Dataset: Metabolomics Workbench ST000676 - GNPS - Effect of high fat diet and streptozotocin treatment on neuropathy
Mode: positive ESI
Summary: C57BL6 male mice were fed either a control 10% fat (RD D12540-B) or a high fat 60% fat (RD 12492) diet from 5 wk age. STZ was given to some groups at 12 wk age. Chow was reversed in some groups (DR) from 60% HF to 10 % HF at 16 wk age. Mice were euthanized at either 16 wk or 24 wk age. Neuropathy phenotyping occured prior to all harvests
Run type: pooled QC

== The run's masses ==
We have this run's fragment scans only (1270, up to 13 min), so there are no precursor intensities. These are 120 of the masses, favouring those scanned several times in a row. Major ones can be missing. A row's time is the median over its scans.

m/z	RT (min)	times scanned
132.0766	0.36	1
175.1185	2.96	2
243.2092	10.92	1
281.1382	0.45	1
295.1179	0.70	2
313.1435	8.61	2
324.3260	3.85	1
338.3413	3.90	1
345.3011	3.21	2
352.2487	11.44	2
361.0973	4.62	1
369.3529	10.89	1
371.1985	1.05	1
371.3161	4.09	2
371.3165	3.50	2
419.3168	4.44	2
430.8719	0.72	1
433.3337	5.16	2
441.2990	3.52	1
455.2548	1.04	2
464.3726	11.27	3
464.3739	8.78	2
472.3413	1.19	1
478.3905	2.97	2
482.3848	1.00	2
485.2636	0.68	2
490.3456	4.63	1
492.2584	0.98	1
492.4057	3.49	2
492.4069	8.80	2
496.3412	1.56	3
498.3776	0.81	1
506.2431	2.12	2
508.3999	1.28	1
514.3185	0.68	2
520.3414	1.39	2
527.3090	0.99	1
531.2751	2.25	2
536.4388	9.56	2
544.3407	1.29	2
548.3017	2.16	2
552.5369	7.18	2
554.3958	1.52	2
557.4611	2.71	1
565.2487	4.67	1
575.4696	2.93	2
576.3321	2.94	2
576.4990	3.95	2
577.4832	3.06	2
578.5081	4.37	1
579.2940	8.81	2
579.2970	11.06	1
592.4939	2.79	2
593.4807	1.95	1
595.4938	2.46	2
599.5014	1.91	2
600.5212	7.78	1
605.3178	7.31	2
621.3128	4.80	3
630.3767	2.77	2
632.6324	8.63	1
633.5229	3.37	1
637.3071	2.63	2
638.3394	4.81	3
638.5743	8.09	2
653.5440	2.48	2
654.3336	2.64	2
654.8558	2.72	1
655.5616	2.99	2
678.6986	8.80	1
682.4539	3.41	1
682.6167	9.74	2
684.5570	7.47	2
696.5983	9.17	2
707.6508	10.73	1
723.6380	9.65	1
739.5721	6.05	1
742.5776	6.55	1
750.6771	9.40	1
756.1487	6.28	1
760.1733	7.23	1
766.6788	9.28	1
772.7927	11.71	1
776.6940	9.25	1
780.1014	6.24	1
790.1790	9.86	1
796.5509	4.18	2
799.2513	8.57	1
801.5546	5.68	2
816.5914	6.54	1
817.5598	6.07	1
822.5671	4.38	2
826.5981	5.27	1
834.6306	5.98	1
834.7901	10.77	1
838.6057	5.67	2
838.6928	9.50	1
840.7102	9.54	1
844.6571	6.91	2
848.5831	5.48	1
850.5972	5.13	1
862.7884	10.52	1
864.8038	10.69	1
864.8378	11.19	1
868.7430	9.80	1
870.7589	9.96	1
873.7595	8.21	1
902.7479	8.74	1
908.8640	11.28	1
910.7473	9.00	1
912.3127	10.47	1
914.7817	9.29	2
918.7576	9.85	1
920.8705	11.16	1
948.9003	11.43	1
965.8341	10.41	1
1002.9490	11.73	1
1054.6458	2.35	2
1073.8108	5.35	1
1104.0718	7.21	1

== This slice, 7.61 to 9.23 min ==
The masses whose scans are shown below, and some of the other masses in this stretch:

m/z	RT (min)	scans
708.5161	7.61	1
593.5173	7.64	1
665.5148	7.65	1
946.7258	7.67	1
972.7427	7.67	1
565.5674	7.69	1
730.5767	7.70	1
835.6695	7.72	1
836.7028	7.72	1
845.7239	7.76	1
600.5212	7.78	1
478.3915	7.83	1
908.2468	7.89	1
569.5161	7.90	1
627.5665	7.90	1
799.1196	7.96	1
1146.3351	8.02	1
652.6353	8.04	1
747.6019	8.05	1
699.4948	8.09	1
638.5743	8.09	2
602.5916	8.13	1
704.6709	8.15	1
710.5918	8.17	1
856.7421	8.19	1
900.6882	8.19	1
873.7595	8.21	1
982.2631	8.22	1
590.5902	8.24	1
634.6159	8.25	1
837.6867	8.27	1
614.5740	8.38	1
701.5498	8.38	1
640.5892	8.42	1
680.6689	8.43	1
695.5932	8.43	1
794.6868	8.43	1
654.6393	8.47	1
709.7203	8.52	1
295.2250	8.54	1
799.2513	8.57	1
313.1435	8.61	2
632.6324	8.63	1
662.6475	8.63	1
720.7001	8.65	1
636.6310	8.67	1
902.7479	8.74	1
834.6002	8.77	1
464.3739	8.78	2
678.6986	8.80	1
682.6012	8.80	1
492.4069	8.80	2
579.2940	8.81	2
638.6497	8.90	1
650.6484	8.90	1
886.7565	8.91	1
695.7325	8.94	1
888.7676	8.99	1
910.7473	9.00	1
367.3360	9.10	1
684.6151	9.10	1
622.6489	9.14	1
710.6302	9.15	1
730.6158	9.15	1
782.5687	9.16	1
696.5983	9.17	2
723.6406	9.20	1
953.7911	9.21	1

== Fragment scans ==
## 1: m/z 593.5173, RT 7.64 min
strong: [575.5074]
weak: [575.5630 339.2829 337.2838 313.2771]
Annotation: Best ion formula, uncertain: C37H69O5+. A better scan would help confirm this.

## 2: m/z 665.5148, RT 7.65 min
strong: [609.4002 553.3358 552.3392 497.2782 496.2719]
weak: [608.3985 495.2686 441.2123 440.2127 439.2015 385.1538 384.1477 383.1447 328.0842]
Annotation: Ion formula C41H70NaO5+; adduct and structure open. Another ion of the same compound would help confirm this.

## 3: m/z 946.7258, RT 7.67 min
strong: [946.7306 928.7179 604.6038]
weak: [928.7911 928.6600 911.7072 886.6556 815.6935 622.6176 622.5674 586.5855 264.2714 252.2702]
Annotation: Mass differences fit C12H20O10 to 622.6176. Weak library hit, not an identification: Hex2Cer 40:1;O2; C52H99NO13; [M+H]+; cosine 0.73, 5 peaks.

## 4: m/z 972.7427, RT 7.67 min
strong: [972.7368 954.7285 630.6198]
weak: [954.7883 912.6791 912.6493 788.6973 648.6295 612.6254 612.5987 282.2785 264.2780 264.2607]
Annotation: Tentatively the lipid Hex2Cer 42:2;O2 (C54H101NO13, [M+H]+). Confidence 0.56.
Assigned peaks:
612.6254 C39H82NO3+
630.6198 C42H80NO2+
648.6295 C42H82NO3+
788.6973 C46H94NO8+
954.7285 C54H100NO12+
972.7368 C54H102NO13+ (precursor)

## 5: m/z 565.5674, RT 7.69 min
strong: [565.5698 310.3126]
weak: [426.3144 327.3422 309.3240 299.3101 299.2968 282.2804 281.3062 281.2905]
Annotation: Best ion formula, uncertain: C36H73N2O2+. This spectrum alone may not be enough to confirm it.

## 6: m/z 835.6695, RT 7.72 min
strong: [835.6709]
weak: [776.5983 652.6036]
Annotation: Best ion formula, uncertain: C47H93N2NaO6P+. A better scan would help confirm this.

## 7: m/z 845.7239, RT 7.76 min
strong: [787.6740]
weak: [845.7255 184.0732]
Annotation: Probably HexCer 42:1;O3, C48H93NO9, as [M+NH4]+. A better scan would help confirm this. Confidence 0.84.
Assigned peaks:
787.6740 C45H91N2O8+
845.7255 C48H97N2O9+ (precursor)

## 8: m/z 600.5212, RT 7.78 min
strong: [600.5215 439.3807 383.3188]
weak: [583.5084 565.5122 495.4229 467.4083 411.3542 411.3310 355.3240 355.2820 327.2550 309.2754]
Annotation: Ion formula C35H70NO6+; adduct and structure open. A better scan would help confirm this.

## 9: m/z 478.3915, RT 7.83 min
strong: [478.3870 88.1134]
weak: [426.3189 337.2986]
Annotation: Best ion formula, uncertain: C29H52NO4+. A better scan would help confirm this.

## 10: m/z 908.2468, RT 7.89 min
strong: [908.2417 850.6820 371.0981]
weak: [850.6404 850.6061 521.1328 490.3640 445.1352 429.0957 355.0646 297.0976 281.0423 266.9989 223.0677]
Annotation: Reads as siloxane background ion. A better scan would help confirm this. Confidence 0.93.

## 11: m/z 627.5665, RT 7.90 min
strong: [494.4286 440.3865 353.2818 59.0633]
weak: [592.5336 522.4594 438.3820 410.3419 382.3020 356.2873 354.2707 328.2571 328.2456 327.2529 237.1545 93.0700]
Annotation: Best ion formula, uncertain: C37H75N2O5+. Another ion of the same compound would help confirm this.

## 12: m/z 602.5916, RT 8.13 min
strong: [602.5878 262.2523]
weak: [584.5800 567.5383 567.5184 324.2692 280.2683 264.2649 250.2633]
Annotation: Tentatively the lipid Cer 40:2;O2 (C40H77NO3, [M+H-H2O]+).

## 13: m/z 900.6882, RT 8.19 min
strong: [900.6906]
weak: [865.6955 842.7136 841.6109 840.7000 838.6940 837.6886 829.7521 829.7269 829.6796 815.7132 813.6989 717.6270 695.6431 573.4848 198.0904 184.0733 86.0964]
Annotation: Mass differences fit C3H9N to 841.6109. Low-mass fragments fit 86.0964 C5H12N+.

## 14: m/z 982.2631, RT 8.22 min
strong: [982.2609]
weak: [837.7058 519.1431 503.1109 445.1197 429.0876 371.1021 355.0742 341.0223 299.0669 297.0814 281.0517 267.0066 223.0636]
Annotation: Reads as siloxane background ion. Confidence 0.95.

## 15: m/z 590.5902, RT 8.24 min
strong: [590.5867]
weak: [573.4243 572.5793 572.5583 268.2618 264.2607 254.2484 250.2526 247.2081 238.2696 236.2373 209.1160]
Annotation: Tentatively the lipid Cer 39:1;O2 (C39H77NO3, [M+H-H2O]+). Confidence 0.53.
Assigned peaks:
236.2373 C16H30N+
250.2526 C17H32N+
254.2484 C16H32NO+
572.5793 C39H74NO+
590.5867 C39H76NO2+ (precursor)

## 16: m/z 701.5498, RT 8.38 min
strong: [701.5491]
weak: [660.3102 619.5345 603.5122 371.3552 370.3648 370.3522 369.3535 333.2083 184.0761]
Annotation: Best ion formula, uncertain: C45H74NaO4+. Another ion of the same compound would help confirm this.

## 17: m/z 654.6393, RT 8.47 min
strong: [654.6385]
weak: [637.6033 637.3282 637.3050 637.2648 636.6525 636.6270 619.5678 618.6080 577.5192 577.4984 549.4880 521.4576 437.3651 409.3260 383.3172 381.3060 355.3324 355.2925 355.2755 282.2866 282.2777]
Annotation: Best ion formula, uncertain: C41H84NO4+.

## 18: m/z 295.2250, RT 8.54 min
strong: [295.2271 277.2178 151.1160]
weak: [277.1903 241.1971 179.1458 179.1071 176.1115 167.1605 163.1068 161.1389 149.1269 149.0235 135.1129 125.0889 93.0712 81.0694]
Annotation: Low-mass fragments fit 161.1389 C6H17N4O+, 81.0694 C6H9+.

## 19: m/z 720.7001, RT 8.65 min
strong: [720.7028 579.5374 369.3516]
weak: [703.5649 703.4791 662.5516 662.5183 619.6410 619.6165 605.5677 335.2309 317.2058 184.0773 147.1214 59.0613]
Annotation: Low-mass fragments fit 59.0613 C2H7N2+. Candidate ion formulas, none certain: C50H90NO+ 0.17.

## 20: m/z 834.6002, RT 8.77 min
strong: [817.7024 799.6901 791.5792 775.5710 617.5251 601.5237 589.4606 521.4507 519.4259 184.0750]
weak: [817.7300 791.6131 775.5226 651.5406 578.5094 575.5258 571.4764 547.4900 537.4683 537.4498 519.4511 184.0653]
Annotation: Mass differences fit C3H9N to 775.5226.

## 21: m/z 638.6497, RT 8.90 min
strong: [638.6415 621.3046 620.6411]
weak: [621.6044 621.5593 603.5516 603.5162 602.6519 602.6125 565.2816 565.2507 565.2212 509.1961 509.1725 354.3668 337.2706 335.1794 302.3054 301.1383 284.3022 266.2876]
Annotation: Best ion formula, uncertain: C41H84NO3+. A better scan would help confirm this.

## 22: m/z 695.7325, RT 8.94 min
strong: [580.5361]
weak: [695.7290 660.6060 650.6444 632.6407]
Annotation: Reads as inorganic or metal-containing ion. Confidence 0.80.

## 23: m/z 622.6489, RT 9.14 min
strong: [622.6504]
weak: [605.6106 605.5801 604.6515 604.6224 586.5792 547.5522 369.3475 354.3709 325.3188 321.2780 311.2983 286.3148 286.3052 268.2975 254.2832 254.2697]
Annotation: Ion formula C41H84NO2+; adduct and structure open. A better scan would help confirm this.

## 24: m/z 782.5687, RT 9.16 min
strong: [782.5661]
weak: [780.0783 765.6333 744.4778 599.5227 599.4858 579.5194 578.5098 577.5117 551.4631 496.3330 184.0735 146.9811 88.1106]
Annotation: Best ion formula, uncertain: C44H81NO8P+. Confidence 0.56.
Assigned peaks:
184.0735 C5H15NO4P+
782.5661 C44H81NO8P+ (precursor)

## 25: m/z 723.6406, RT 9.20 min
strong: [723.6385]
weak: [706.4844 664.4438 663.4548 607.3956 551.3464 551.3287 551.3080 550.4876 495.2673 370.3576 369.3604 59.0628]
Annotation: Best ion formula, uncertain: C47H83N2O3+. Another ion of the same compound would help confirm this.

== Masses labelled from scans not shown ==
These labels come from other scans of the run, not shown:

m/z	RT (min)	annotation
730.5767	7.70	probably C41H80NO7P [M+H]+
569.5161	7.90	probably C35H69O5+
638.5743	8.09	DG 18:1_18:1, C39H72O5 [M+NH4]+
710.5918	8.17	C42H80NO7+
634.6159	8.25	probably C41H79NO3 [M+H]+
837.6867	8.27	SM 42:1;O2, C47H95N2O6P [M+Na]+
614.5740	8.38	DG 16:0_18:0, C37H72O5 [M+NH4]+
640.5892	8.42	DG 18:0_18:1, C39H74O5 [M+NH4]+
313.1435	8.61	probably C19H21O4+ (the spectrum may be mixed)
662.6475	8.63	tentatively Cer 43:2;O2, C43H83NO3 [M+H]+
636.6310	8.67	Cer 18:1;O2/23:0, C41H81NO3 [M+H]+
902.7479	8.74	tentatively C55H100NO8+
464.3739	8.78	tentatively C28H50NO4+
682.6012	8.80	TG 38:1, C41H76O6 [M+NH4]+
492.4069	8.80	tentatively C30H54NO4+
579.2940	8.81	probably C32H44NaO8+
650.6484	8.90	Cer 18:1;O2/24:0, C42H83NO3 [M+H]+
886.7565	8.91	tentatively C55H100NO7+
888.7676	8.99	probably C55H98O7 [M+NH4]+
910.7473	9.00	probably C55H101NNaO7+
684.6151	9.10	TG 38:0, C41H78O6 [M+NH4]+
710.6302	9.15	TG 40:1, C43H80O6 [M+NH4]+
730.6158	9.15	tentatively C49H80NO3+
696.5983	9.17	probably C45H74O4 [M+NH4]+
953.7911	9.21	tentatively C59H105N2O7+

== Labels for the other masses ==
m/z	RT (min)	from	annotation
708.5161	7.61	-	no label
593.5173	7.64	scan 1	tentatively C37H69O5+
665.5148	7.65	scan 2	probably C41H70NaO5+
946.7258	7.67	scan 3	no label
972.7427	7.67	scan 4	tentatively Hex2Cer 42:2;O2, C54H101NO13 [M+H]+
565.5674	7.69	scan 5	tentatively C36H73N2O2+
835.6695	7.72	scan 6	tentatively C47H93N2NaO6P+
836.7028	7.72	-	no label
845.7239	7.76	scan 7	likely HexCer 42:1;O3, C48H93NO9 [M+NH4]+
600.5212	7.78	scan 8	probably C35H70NO6+
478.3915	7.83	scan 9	tentatively C29H52NO4+
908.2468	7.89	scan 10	probably a siloxane background ion
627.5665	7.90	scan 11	tentatively C37H75N2O5+
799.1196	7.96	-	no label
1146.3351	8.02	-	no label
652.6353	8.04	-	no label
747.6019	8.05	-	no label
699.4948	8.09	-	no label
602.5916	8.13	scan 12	tentatively Cer 40:2;O2, C40H77NO3 [M+H-H2O]+
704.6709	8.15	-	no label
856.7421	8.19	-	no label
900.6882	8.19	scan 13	no label
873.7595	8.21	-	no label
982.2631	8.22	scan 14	probably a siloxane background ion
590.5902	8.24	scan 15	tentatively Cer 39:1;O2, C39H77NO3 [M+H-H2O]+
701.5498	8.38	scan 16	tentatively C45H74NaO4+
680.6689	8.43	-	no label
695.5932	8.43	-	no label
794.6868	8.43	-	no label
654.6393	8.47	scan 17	tentatively C41H84NO4+
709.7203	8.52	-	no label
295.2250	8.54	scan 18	no label
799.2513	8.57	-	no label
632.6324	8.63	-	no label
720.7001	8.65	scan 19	no label
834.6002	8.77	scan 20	no label
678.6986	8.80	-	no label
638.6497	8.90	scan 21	tentatively C41H84NO3+
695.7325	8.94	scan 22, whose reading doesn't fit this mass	no label
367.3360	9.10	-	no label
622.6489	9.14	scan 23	probably C41H84NO2+
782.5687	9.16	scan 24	tentatively C44H81NO8P+
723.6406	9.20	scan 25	tentatively C47H83N2O3+